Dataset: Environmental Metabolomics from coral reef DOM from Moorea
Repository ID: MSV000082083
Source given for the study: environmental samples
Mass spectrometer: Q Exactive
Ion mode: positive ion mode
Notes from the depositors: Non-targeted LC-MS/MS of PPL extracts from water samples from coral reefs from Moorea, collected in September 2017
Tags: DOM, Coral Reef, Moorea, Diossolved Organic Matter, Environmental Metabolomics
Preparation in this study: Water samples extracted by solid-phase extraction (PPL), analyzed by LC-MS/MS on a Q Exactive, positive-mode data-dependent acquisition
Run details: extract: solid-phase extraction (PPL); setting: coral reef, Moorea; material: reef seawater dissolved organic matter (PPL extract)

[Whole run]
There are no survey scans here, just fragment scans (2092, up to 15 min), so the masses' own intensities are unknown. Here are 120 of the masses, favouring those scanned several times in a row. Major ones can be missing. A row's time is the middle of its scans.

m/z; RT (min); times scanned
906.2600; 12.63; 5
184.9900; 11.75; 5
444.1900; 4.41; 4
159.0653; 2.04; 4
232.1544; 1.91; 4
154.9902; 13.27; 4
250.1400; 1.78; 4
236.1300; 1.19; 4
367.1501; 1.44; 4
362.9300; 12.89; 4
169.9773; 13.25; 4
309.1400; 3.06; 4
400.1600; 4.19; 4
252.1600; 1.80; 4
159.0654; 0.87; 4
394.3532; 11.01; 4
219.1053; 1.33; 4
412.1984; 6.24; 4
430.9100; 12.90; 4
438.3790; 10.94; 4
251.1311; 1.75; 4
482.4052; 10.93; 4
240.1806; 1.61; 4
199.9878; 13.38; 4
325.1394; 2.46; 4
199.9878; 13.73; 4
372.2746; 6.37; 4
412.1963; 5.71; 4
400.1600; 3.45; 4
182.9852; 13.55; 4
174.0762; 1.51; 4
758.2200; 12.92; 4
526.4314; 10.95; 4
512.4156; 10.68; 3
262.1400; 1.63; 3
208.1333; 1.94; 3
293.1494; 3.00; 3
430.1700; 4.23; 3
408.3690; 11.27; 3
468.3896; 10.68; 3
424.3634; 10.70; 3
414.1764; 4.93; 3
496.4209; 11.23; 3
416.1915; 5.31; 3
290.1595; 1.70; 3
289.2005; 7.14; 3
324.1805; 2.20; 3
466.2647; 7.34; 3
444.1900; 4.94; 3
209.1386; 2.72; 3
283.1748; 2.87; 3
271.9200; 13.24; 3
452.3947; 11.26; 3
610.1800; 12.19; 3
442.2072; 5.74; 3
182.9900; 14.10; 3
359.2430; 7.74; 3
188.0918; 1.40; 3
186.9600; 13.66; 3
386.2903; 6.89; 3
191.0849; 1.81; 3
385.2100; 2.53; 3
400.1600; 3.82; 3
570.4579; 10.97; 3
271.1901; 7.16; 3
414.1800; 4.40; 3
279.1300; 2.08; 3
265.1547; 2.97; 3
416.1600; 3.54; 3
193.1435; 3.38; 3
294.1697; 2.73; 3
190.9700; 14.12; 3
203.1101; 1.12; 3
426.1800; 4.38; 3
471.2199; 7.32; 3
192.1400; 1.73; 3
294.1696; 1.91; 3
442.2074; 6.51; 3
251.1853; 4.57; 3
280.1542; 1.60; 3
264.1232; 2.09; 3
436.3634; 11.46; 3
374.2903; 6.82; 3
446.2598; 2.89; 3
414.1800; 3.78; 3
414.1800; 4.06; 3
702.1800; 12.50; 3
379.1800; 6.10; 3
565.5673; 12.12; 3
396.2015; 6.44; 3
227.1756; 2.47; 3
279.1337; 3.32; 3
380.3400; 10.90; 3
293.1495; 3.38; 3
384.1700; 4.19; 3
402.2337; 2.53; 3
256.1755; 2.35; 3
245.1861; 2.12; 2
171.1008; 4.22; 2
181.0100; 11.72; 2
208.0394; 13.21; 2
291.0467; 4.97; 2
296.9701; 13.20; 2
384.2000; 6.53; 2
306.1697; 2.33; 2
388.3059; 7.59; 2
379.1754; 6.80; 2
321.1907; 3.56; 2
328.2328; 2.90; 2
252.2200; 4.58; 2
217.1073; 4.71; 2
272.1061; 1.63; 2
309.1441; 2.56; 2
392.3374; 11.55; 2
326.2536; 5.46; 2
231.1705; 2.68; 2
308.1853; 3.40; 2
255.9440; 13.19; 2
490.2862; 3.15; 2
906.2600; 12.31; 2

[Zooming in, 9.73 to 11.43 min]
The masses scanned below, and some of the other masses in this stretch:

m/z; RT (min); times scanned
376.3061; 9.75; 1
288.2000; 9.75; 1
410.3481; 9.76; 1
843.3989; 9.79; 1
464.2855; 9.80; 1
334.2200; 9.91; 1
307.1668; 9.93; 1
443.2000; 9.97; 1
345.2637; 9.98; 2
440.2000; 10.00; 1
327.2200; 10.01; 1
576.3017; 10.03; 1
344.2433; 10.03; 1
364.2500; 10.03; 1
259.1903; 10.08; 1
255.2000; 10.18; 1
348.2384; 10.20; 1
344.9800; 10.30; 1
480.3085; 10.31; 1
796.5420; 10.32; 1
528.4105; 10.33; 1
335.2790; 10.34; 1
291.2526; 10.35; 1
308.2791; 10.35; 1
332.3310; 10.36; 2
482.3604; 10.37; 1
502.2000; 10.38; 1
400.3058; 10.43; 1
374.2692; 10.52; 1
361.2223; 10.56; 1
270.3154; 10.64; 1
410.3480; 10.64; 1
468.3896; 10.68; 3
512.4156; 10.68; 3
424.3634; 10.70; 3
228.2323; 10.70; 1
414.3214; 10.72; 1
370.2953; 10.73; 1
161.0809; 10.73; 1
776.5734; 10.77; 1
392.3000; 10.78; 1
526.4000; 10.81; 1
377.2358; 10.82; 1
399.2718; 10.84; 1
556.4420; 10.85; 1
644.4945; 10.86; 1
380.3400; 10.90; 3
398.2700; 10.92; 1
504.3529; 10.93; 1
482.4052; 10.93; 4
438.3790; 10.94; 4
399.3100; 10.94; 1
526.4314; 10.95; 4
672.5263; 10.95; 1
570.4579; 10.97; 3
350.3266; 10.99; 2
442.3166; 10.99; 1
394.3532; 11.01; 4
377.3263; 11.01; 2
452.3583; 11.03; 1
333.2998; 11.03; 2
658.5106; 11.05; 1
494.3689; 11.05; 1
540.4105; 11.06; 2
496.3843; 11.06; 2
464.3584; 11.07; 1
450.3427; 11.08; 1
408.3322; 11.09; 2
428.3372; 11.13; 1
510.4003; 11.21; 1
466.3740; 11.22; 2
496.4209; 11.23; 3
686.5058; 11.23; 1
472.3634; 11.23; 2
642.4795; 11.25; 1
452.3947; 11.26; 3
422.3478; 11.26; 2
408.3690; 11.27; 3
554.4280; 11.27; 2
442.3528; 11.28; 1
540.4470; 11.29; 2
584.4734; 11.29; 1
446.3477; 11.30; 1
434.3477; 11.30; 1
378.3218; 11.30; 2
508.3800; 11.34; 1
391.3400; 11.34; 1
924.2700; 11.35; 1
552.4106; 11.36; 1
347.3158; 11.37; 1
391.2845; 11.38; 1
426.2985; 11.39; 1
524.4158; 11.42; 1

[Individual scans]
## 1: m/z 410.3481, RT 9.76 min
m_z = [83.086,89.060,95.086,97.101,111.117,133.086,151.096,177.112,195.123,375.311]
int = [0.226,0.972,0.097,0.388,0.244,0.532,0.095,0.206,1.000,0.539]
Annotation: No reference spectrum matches. Formula: undetermined. Losses from the precursor: H2O + NH3 to 375.311. Fragments with one fitting formula: 151.096 C6H15O4+, 133.086 C6H13O3+, 111.117 C8H15+, 97.101 C7H13+, 95.086 C7H11+, 89.060 C4H9O2+, 83.086 C6H11+.

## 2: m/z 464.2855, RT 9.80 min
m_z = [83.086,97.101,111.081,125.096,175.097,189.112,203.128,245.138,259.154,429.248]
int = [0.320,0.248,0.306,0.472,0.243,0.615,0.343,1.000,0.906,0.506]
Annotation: C22H42NO9+; most likely C22H38O9 as [M+NH4]+. No structure assigned.
Peak formulas, by exact mass:
  429.248 C22H37O8+ (H2O + NH3 lost)
  259.154 C13H23O5+
  245.138 C12H21O5+
  203.128 C10H19O4+
  189.112 C9H17O4+
  175.097 C8H15O4+
  125.096 C8H13O+
  111.081 C7H11O+
  97.101 C7H13+
  83.086 C6H11+
Candidates for C22H38O9 [M+NH4]+, with the chance of each:
  COC(=O)CCCCCCCC(=O)OCC(O)COC(=O)CCCCCCCC(=O)O (in silico) 0.05
  COC(=O)CCCCCCCC(=O)OC(CO)COC(=O)CCCCCCCC(=O)O (in silico) 0.04
  COC(=O)CCCCCCCC(=O)OCC(CO)OC(=O)CCCCCCCC(=O)O (in silico) 0.04
  something else 0.87

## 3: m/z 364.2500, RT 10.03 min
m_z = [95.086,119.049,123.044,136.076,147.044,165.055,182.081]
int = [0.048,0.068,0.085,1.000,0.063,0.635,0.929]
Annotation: [M+H]+ of C21H33NO4; probably N-Dodecanoyl-Tyrosine, CCCCCCCCCCCC(=O)NC(Cc1ccc(O)cc1)C(=O)O or a near isomer.
Peak formulas, by exact mass:
  182.081 C9H12NO3+ (C12H22O lost)
  165.055 C9H9O3+ (C12H25NO lost)
  147.044 C9H7O2+
  136.076 C8H10NO+
  123.044 C7H7O2+
  119.049 C8H7O+
  95.086 C7H11+

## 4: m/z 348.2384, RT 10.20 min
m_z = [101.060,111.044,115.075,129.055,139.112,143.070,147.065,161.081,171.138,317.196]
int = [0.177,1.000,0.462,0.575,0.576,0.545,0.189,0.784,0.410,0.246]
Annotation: Ion formula C17H34NO6+; adduct and structure open.
Peak formulas, by exact mass:
  317.196 C16H29O6+ (CH5N lost)
  171.138 C10H19O2+ (C7H15NO4 lost)
  161.081 C7H13O4+ (C10H21NO2 lost)
  147.065 C6H11O4+
  143.070 C7H11O3+
  139.112 C9H15O+
  129.055 C6H9O3+
  115.075 C6H11O2+
  111.044 C6H7O2+
  101.060 C5H9O2+

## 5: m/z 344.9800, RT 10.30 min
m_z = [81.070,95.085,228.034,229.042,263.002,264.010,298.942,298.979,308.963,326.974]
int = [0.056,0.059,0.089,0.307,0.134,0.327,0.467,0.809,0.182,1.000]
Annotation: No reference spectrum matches. Formula: undetermined. Fragments with one fitting formula: 95.085 C7H11+, 81.070 C6H9+.

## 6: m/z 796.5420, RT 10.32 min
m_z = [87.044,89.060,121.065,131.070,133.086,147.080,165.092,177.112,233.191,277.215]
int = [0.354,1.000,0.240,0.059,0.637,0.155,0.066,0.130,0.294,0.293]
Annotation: C40H78NO14+; most likely C40H74O14 as [M+NH4]+. No structure assigned.
Peak formulas, by exact mass:
  233.191 C16H25O+
  177.112 C8H17O4+
  165.092 C10H13O2+
  147.080 C10H11O+
  133.086 C6H13O3+
  131.070 C6H11O3+
  121.065 C8H9O+
  89.060 C4H9O2+
  87.044 C4H7O2+
Candidates for C40H74O14 [M+NH4]+, with the chance of each:
  Triton X-100.13, CC(C)(C)CC(C)(C)c1ccc(OCCOCCOCCOCCOCCOCCOCCOCCOCCOCCOCCOCCOCCO)cc1 0.48
  CCCCCCCCc1ccc(OCCOCCOCCOCCOCCOCCOCCOCCOCCOCCOCCOCCOCCO)cc1 0.15
  something else 0.37

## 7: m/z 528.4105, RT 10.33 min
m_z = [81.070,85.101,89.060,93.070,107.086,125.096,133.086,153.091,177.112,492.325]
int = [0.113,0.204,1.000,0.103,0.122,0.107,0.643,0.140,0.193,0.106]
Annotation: C26H58NO9+; most likely C26H54O9 as [M+NH4]+. No structure assigned.
Peak formulas, by exact mass:
  177.112 C8H17O4+
  153.091 C9H13O2+
  133.086 C6H13O3+
  125.096 C8H13O+
  107.086 C8H11+
  93.070 C7H9+
  89.060 C4H9O2+
  85.101 C6H13+
  81.070 C6H9+
Candidates for C26H54O9 [M+NH4]+, with the chance of each:
  CCCCCCCCCCOCCOCCOCCOCCOCCOCCOCCOCCO 0.46
  CC(C)CCCCCCCOCCOCCOCCOCCOCCOCCOCCOCCO 0.05
  something else 0.49

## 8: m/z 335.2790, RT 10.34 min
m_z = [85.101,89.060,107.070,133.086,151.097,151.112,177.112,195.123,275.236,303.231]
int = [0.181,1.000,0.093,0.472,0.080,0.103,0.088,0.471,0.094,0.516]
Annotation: C18H39O5+; most likely C18H38O5 as [M+H]+. No structure assigned.
Peak formulas, by exact mass:
  195.123 C8H19O5+ (C10H20 lost)
  151.112 C10H15O+
  151.097 C6H15O4+ (C12H24O lost)
  107.070 C4H11O3+
  85.101 C6H13+
Candidates for C18H38O5 [M+H]+, with the chance of each:
  2-[2-[2-(2-decoxyethoxy)ethoxy]ethoxy]ethanol, CCCCCCCCCCOCCOCCOCCOCCO 0.18
  something else 0.82

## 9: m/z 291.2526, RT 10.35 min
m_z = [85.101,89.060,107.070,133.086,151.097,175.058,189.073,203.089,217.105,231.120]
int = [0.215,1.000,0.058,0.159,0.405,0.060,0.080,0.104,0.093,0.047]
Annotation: C16H35O4+; most likely C16H34O4 as [M+H]+. No structure assigned.
Peak formulas, by exact mass:
  151.097 C6H15O4+ (C10H20 lost)
  107.070 C4H11O3+ (C12H24O lost)
  85.101 C6H13+

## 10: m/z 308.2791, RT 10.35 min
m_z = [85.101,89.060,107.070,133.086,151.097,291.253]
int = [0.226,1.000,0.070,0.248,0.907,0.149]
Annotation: Appears at about the same time as scan 9, and together they fit one molecule, C16H34O4, as [M+H]+ there and [M+NH4]+ here. Tentatively 2-[2-(2-decoxyethoxy)ethoxy]ethanol, CCCCCCCCCCOCCOCCOCCO or a related isomer (C16H34O4, [M+NH4]+).
Peak formulas, by exact mass:
  291.253 C16H35O4+ (NH3 lost)
  151.097 C6H15O4+ (C10H23N lost)
  107.070 C4H11O3+
  85.101 C6H13+

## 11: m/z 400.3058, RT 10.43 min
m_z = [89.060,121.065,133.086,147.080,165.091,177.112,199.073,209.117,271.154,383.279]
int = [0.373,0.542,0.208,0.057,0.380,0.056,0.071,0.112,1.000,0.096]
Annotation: Ion formula C22H42NO5+; adduct and structure open.
Peak formulas, by exact mass:
  383.279 C22H39O5+ (NH3 lost)
  271.154 C14H23O5+ (C8H19N lost)
  209.117 C12H17O3+
  165.091 C10H13O2+
  147.080 C10H11O+
  121.065 C8H9O+

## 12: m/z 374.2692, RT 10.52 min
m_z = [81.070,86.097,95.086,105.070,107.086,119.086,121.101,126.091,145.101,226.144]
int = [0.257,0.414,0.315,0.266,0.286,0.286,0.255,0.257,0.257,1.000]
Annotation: C23H36NO3+; most likely C23H35NO3 as [M+H]+. No structure assigned.
Peak formulas, by exact mass:
  226.144 C12H20NO3+ (C11H16 lost)
  145.101 C11H13+
  126.091 C7H12NO+
  121.101 C9H13+
  119.086 C9H11+
  107.086 C8H11+
  105.070 C8H9+
  95.086 C7H11+
  86.097 C5H12N+
  81.070 C6H9+

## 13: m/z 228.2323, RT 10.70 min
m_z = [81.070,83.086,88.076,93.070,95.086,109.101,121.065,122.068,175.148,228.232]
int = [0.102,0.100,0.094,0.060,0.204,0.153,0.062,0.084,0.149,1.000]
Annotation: C14H30NO+; most likely C14H29NO as [M+H]+. No structure assigned.
Peak formulas, by exact mass:
  228.232 precursor
  109.101 C8H13+
  95.086 C7H11+
  93.070 C7H9+
  88.076 C4H10NO+ (C10H20 lost)
  83.086 C6H11+ (C8H19NO lost)
  81.070 C6H9+
Candidates for C14H29NO [M+H]+, with the chance of each:
  Tetradecanamide, CCCCCCCCCCCCCC(N)=O 0.16
  NN-Dimethyllauramide, CCCCCCCCCCCC(=O)N(C)C 0.04
  something else 0.80

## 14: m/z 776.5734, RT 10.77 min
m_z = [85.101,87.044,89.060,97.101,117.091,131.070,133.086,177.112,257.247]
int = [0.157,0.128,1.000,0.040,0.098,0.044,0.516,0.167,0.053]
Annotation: C38H82NO14+; most likely C38H78O14 as [M+NH4]+. No structure assigned. Likely class: Organooxygen compounds.
Peak formulas, by exact mass:
  257.247 C16H33O2+
  177.112 C8H17O4+
  133.086 C6H13O3+
  131.070 C6H11O3+
  117.091 C6H13O2+
  97.101 C7H13+
  89.060 C4H9O2+
  87.044 C4H7O2+
  85.101 C6H13+

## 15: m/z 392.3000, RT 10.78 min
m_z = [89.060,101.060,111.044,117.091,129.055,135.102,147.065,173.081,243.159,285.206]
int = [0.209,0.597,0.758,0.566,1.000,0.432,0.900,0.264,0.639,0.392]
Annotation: C20H42NO6+; most likely C20H38O6 as [M+NH4]+. No structure assigned.
Peak formulas, by exact mass:
  173.081 C8H13O4+
  147.065 C6H11O4+
  135.102 C6H15O3+
  129.055 C6H9O3+
  117.091 C6H13O2+
  111.044 C6H7O2+
  101.060 C5H9O2+
  89.060 C4H9O2+

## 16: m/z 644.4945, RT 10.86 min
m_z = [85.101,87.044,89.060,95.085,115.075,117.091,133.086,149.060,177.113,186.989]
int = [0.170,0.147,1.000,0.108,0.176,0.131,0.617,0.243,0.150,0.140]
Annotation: C32H70NO11+; most likely C32H66O11 as [M+NH4]+. No structure assigned.
Peak formulas, by exact mass:
  177.113 C8H17O4+
  149.060 C9H9O2+
  133.086 C6H13O3+
  117.091 C6H13O2+
  115.075 C6H11O2+
  95.085 C7H11+
  89.060 C4H9O2+
  87.044 C4H7O2+
  85.101 C6H13+
Candidates for C32H66O11 [M+NH4]+, with the chance of each:
  CCCCCCCCCCCCOCCOCCOCCOCCOCCOCCOCCOCCOCCOCCO 0.43
  something else 0.57

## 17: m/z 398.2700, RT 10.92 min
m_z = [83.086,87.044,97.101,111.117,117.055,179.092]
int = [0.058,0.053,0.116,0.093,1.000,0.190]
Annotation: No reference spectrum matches. Formula candidates: C25H36NO3+ 0.20. Fragments with one fitting formula: 117.055 C5H9O3+, 111.117 C8H15+, 97.101 C7H13+, 87.044 C4H7O2+, 83.086 C6H11+.

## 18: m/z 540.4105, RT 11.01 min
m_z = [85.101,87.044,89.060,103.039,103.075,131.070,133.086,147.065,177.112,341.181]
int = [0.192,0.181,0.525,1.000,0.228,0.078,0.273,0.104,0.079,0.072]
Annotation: C27H58NO9+; most likely C27H54O9 as [M+NH4]+. No structure assigned.
Peak formulas, by exact mass:
  341.181 C14H29O9+ (C13H29N lost)
  177.112 C8H17O4+
  147.065 C6H11O4+
  133.086 C6H13O3+
  131.070 C6H11O3+
  103.075 C5H11O2+
  103.039 C4H7O3+
  89.060 C4H9O2+
  87.044 C4H7O2+
  85.101 C6H13+
Candidates for C27H54O9 [M+NH4]+, with the chance of each:
  CCCCCCCCCCCCCOCCOCCOCCOCCOCCOCCOCC(=O)O 0.13
  something else 0.87

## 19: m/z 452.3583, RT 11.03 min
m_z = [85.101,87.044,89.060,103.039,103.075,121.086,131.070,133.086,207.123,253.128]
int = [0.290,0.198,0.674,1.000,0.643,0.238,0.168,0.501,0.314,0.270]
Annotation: C23H50NO7+; most likely C23H46O7 as [M+NH4]+. No structure assigned.
Peak formulas, by exact mass:
  253.128 C10H21O7+ (C13H29N lost)
  207.123 C9H19O5+
  133.086 C6H13O3+
  131.070 C6H11O3+
  121.086 C5H13O3+
  103.075 C5H11O2+
  103.039 C4H7O3+
  89.060 C4H9O2+
  87.044 C4H7O2+
  85.101 C6H13+

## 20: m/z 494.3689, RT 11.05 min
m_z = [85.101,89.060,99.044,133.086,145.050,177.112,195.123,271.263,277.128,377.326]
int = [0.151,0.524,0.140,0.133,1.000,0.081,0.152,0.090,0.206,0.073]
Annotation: C25H52NO8+; most likely C25H48O8 as [M+NH4]+. No structure assigned.
Peak formulas, by exact mass:
  377.326 C21H45O5+ (C4H7NO3 lost)
  271.263 C17H35O2+
  195.123 C8H19O5+
  177.112 C8H17O4+
  145.050 C6H9O4+
  133.086 C6H13O3+
  99.044 C5H7O2+
  89.060 C4H9O2+
  85.101 C6H13+
Candidates for C25H48O8 [M+NH4]+, with the chance of each:
  CCCCCCCCCCCCCOCCOCCOCCOCCOC(=O)CCC(=O)O (in silico) 0.22
  something else 0.78

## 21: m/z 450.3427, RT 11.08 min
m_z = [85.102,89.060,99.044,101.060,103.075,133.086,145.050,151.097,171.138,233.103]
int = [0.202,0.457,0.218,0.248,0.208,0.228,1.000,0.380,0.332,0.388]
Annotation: C23H48NO7+; most likely C23H44O7 as [M+NH4]+. No structure assigned.
Peak formulas, by exact mass:
  233.103 C10H17O6+
  171.138 C10H19O2+
  151.097 C6H15O4+
  145.050 C6H9O4+
  133.086 C6H13O3+
  103.075 C5H11O2+
  101.060 C5H9O2+
  99.044 C5H7O2+
  89.060 C4H9O2+
  85.102 C6H13+
Candidates for C23H44O7 [M+NH4]+, with the chance of each:
  CCCCCCCCCCCCCOCCOCCOCCOC(=O)CCC(=O)O (in silico) 0.21
  something else 0.79

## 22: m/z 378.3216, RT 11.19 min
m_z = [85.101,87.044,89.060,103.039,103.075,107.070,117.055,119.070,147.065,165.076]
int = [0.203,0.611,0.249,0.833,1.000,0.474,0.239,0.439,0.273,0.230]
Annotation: Best ion formula, uncertain: C20H44NO5+.
Peak formulas, by exact mass:
  165.076 C6H13O5+
  147.065 C6H11O4+
  119.070 C5H11O3+
  117.055 C5H9O3+
  107.070 C4H11O3+
  103.075 C5H11O2+
  103.039 C4H7O3+
  87.044 C4H7O2+
  85.101 C6H13+

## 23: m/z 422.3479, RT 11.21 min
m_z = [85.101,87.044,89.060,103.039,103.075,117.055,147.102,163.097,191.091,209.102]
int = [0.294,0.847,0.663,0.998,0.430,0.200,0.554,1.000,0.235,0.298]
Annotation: C22H48NO6+; most likely C22H44O6 as [M+NH4]+. No structure assigned.
Peak formulas, by exact mass:
  209.102 C8H17O6+
  191.091 C8H15O5+
  163.097 C7H15O4+
  147.102 C7H15O3+
  117.055 C5H9O3+
  103.075 C5H11O2+
  103.039 C4H7O3+
  87.044 C4H7O2+
  85.101 C6H13+
Candidates for C22H44O6 [M+NH4]+, with the chance of each:
  2-[2-[2-(2-tetradecoxyethoxy)ethoxy]ethoxy]acetic acid, CCCCCCCCCCCCCCOCCOCCOCCOCC(=O)O 0.18
  something else 0.82

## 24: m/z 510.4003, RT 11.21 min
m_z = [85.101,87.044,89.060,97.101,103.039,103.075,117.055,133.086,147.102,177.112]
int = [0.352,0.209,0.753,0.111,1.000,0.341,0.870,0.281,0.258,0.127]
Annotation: C26H56NO8+; most likely C26H52O8 as [M+NH4]+. No structure assigned.
Peak formulas, by exact mass:
  177.112 C8H17O4+
  147.102 C7H15O3+
  133.086 C6H13O3+
  117.055 C5H9O3+
  103.075 C5H11O2+
  103.039 C4H7O3+
  97.101 C7H13+
  89.060 C4H9O2+
  87.044 C4H7O2+
  85.101 C6H13+
Candidates for C26H52O8 [M+NH4]+, with the chance of each:
  CCCCCCCCCCCCCOCCOCCOCCOCCOCCOCC(=O)OC 0.52
  something else 0.48

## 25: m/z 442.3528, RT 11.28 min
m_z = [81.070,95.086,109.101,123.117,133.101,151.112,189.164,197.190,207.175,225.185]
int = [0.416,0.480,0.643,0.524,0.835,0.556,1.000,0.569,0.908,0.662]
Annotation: C25H48NO5+; most likely C25H44O5 as [M+NH4]+. No structure assigned. Likely class: Fatty Acyls.
Peak formulas, by exact mass:
  225.185 C14H25O2+
  207.175 C14H23O+
  197.190 C13H25O+
  189.164 C14H21+
  151.112 C10H15O+
  133.101 C10H13+
  123.117 C9H15+
  109.101 C8H13+
  95.086 C7H11+
  81.070 C6H9+

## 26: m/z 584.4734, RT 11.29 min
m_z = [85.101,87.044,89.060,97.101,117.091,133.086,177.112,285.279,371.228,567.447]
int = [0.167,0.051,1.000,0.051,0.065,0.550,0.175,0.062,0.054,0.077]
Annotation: Tentatively CCCCCCCCCCCCCCOCCOCCOCCOCCOCCOCCOCCOCCO or a related isomer (C30H62O9, [M+NH4]+).
Peak formulas, by exact mass:
  567.447 C30H63O9+ (NH3 lost)
  371.228 C16H35O9+
  285.279 C18H37O2+
  177.112 C8H17O4+
  133.086 C6H13O3+
  117.091 C6H13O2+
  97.101 C7H13+
  89.060 C4H9O2+
  87.044 C4H7O2+
  85.101 C6H13+

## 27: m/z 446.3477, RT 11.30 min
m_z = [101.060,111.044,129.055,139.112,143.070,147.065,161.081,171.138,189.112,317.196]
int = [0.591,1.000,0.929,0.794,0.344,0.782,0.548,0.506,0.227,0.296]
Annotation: Tentatively 6-(2-hexadecanoyloxyethoxy)-6-oxohexanoic acid, CCCCCCCCCCCCCCCC(=O)OCCOC(=O)CCCCC(=O)O or a related isomer (C24H44O6, [M+NH4]+).
Peak formulas, by exact mass:
  317.196 C16H29O6+ (C8H19N lost)
  189.112 C9H17O4+
  171.138 C10H19O2+
  161.081 C7H13O4+
  147.065 C6H11O4+
  143.070 C7H11O3+
  139.112 C9H15O+
  129.055 C6H9O3+
  111.044 C6H7O2+
  101.060 C5H9O2+

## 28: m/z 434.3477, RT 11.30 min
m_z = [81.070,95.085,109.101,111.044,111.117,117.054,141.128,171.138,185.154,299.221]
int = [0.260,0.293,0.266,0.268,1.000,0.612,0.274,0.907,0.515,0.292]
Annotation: Best ion formula, uncertain: C23H48NO6+.
Peak formulas, by exact mass:
  185.154 C11H21O2+
  171.138 C10H19O2+
  141.128 C9H17O+
  117.054 C5H9O3+
  111.117 C8H15+
  111.044 C6H7O2+
  109.101 C8H13+
  95.085 C7H11+
  81.070 C6H9+

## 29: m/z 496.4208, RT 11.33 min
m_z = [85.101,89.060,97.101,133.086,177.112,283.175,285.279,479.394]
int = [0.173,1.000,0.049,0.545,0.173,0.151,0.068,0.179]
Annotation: Tentatively 3,6,9,12,15,18-Hexaoxadotriacontan-1-ol, CCCCCCCCCCCCCCOCCOCCOCCOCCOCCOCCO or a related isomer (C26H54O7, [M+NH4]+). Likely class: Organooxygen compounds.
Peak formulas, by exact mass:
  479.394 C26H55O7+ (NH3 lost)
  283.175 C12H27O7+
  97.101 C7H13+
  85.101 C6H13+

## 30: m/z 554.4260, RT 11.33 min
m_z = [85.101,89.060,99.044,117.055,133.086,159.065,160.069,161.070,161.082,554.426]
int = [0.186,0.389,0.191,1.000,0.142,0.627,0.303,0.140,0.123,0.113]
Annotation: C28H60NO9+; most likely C28H56O9 as [M+NH4]+. No structure assigned. Likely class: Carboxylic acids and derivatives.
Peak formulas, by exact mass:
  554.426 precursor
  159.065 C7H11O4+
  133.086 C6H13O3+
  117.055 C5H9O3+
  99.044 C5H7O2+
  89.060 C4H9O2+
  85.101 C6H13+
Candidates for C28H56O9 [M+NH4]+, with the chance of each:
  CCCCCCCCCCCCCOCCOCCOCCOCCOCCOCCOCC(=O)OC 0.29
  CCCCCCCCCCCCCOCCOCCOCCOCCOCCOCCOCCC(=O)O 0.19
  something else 0.52

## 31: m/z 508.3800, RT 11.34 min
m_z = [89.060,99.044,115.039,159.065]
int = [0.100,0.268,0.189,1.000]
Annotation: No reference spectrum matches. Formula: undetermined. Fragments with one fitting formula: 159.065 C7H11O4+, 115.039 C5H7O3+, 99.044 C5H7O2+, 89.060 C4H9O2+.

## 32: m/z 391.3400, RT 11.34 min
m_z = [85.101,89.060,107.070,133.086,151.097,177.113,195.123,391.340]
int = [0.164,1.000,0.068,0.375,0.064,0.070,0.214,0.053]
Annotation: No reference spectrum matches. Formula: undetermined. Fragments with one fitting formula: 151.097 C6H15O4+, 133.086 C6H13O3+, 107.070 C4H11O3+, 89.060 C4H9O2+, 85.101 C6H13+.

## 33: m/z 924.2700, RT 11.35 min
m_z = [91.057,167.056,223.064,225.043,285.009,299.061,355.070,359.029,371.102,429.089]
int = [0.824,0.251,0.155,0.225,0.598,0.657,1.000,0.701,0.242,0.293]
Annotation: Likely siloxane background ion.

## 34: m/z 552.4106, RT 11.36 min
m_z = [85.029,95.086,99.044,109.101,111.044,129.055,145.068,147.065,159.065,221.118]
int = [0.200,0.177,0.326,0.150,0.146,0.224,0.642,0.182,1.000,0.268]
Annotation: C28H58NO9+; most likely C28H54O9 as [M+NH4]+. No structure assigned. A better scan would help confirm this.
Peak formulas, by exact mass:
  221.118 C13H17O3+
  159.065 C7H11O4+
  147.065 C6H11O4+
  129.055 C6H9O3+
  111.044 C6H7O2+
  109.101 C8H13+
  99.044 C5H7O2+
  95.086 C7H11+
  85.029 C4H5O2+
Candidates for C28H54O9 [M+NH4]+, with the chance of each:
  CCCCCCCCCCCCCOCCOCCOCCOCCOCCOC(=O)CCC(=O)OC (in silico) 0.12
  something else 0.88

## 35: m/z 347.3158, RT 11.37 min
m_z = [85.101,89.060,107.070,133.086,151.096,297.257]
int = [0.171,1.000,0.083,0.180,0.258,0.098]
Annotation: [M+H]+ of C20H42O4; probably 2-[2-(2-tetradecoxyethoxy)ethoxy]ethanol, CCCCCCCCCCCCCCOCCOCCOCCO or a near isomer.
Peak formulas, by exact mass:
  151.096 C6H15O4+ (C14H28 lost)
  107.070 C4H11O3+
  85.101 C6H13+

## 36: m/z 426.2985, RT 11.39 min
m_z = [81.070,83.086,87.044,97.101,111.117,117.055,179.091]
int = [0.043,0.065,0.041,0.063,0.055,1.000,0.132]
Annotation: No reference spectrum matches. Formula candidates: C20H45NO6P+ 0.20. Fragments with one fitting formula: 117.055 C5H9O3+, 111.117 C8H15+, 97.101 C7H13+, 83.086 C6H11+.

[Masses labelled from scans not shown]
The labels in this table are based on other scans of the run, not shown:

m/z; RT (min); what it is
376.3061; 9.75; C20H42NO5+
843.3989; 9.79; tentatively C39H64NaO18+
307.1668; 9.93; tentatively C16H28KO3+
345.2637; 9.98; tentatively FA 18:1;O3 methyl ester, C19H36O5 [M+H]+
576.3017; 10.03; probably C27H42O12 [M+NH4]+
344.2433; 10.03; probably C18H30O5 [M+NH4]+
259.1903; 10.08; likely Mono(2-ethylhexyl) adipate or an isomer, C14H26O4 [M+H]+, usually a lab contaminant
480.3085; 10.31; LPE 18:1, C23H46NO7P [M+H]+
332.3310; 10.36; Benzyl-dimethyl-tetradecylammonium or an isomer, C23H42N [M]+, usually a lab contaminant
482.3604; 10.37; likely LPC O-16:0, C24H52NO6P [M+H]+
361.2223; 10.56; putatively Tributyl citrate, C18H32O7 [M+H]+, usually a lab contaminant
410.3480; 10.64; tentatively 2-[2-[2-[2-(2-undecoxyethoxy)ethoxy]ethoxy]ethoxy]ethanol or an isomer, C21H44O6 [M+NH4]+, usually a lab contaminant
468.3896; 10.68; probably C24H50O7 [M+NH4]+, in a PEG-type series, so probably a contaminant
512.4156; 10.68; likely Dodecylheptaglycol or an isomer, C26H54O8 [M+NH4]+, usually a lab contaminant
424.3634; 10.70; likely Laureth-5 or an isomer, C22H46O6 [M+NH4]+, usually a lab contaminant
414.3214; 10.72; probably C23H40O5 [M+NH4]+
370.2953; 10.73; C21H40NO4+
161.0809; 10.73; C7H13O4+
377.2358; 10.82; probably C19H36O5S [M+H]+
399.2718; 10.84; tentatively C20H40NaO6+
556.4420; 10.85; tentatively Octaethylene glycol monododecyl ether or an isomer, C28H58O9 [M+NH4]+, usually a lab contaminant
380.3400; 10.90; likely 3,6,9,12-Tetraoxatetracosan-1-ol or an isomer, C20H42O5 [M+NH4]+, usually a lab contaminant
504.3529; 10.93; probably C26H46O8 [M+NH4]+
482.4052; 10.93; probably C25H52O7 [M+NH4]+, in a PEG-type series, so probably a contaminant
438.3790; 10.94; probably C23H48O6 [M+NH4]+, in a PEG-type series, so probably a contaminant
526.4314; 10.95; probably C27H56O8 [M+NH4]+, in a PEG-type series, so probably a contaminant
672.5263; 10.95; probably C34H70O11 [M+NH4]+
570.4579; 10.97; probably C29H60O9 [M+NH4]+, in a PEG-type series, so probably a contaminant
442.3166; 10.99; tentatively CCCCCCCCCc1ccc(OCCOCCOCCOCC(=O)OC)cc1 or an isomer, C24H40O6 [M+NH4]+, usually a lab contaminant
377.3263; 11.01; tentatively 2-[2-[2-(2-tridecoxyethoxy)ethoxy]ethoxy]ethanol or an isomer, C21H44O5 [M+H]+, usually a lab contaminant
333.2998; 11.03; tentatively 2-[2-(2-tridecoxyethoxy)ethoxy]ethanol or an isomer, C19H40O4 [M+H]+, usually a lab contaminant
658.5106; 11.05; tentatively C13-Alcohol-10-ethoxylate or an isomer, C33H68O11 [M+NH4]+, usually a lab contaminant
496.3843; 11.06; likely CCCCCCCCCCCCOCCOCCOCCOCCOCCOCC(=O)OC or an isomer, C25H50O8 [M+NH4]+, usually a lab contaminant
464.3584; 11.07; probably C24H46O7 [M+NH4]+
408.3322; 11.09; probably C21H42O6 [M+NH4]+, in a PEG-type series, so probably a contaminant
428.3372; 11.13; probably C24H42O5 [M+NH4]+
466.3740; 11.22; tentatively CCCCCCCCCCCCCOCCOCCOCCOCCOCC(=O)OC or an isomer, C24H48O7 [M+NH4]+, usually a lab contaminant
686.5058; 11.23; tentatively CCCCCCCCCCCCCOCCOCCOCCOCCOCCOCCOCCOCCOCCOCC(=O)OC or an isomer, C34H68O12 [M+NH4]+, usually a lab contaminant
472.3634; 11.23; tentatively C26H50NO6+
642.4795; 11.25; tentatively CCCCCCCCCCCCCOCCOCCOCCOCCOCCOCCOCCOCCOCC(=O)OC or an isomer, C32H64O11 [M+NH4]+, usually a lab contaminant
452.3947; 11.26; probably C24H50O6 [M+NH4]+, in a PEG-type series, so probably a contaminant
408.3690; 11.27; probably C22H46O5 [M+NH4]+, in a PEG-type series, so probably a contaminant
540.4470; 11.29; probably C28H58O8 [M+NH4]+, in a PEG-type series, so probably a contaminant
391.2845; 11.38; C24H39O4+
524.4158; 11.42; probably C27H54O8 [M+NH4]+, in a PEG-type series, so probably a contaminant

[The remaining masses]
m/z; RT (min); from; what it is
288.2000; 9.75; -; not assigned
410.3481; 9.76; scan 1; not assigned
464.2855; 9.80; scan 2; probably C22H38O9 [M+NH4]+
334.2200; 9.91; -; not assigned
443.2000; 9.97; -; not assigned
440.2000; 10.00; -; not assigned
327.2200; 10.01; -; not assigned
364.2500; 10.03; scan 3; likely N-Dodecanoyl-Tyrosine or an isomer, C21H33NO4 [M+H]+
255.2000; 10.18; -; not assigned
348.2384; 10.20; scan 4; C17H34NO6+
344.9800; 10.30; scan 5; not assigned
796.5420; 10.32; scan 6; probably C40H74O14 [M+NH4]+
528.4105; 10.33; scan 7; probably C26H54O9 [M+NH4]+
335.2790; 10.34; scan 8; probably C18H38O5 [M+H]+
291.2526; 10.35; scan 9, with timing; probably [M+H]+ of the molecule that gives 308.2791 (tentatively 2-[2-(2-decoxyethoxy)ethoxy]ethanol or an isomer), usually a lab contaminant
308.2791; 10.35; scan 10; tentatively 2-[2-(2-decoxyethoxy)ethoxy]ethanol or an isomer, C16H34O4 [M+NH4]+, usually a lab contaminant
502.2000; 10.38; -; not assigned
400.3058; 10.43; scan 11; C22H42NO5+, in a PEG-type series, so probably a contaminant
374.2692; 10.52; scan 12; probably C23H35NO3 [M+H]+
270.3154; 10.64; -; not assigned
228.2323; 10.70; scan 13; probably C14H29NO [M+H]+
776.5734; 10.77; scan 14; probably C38H78O14 [M+NH4]+
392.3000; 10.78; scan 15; probably C20H38O6 [M+NH4]+
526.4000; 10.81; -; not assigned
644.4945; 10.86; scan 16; probably C32H66O11 [M+NH4]+, in a PEG-type series, so probably a contaminant
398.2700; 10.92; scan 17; not assigned
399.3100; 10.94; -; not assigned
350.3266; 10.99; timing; probably [M+NH4]+ of the molecule that gives 333.2998 (tentatively 2-[2-(2-tridecoxyethoxy)ethoxy]ethanol or an isomer), usually a lab contaminant
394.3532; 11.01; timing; probably [M+NH4]+ of the molecule that gives 377.3263 (C21H44O5), usually a lab contaminant
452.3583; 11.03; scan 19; probably C23H46O7 [M+NH4]+, in a PEG-type series, so probably a contaminant
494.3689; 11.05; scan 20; probably C25H48O8 [M+NH4]+
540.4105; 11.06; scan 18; probably C27H54O9 [M+NH4]+, in a PEG-type series, so probably a contaminant
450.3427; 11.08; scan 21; probably C23H44O7 [M+NH4]+
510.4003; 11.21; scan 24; probably C26H52O8 [M+NH4]+, in a PEG-type series, so probably a contaminant
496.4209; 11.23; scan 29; tentatively 3,6,9,12,15,18-Hexaoxadotriacontan-1-ol or an isomer, C26H54O7 [M+NH4]+, usually a lab contaminant
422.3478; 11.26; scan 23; probably C22H44O6 [M+NH4]+, in a PEG-type series, so probably a contaminant
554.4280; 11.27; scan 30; probably C28H56O9 [M+NH4]+, in a PEG-type series, so probably a contaminant
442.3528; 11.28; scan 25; probably C25H44O5 [M+NH4]+
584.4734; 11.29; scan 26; tentatively CCCCCCCCCCCCCCOCCOCCOCCOCCOCCOCCOCCOCCO or an isomer, C30H62O9 [M+NH4]+, usually a lab contaminant
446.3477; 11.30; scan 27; tentatively 6-(2-hexadecanoyloxyethoxy)-6-oxohexanoic acid or an isomer, C24H44O6 [M+NH4]+
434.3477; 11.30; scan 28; tentatively C23H48NO6+
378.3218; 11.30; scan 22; tentatively C20H44NO5+, in a PEG-type series, so probably a contaminant
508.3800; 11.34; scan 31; not assigned
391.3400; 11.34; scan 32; not assigned
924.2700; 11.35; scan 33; probably a siloxane background ion
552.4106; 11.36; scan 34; probably C28H54O9 [M+NH4]+
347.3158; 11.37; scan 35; likely 2-[2-(2-tetradecoxyethoxy)ethoxy]ethanol or an isomer, C20H42O4 [M+H]+, usually a lab contaminant
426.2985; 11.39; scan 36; not assigned

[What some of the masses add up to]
- At 10.35 min, 2 masses probably come from one molecule, tentatively 2-[2-(2-decoxyethoxy)ethoxy]ethanol or an isomer (C16H34O4), usually a lab contaminant: 308.2791 [M+NH4]+ and 291.2526 [M+H]+.
- At 11.01 min, 2 masses probably come from one molecule, tentatively 2-[2-[2-(2-tridecoxyethoxy)ethoxy]ethoxy]ethanol or an isomer (C21H44O5), usually a lab contaminant: 377.3263 [M+H]+ and 394.3532 [M+NH4]+.
- At 11.03 min, 2 masses probably come from one molecule, tentatively 2-[2-(2-tridecoxyethoxy)ethoxy]ethanol or an isomer (C19H40O4), usually a lab contaminant: 333.2998 [M+H]+ and 350.3266 [M+NH4]+.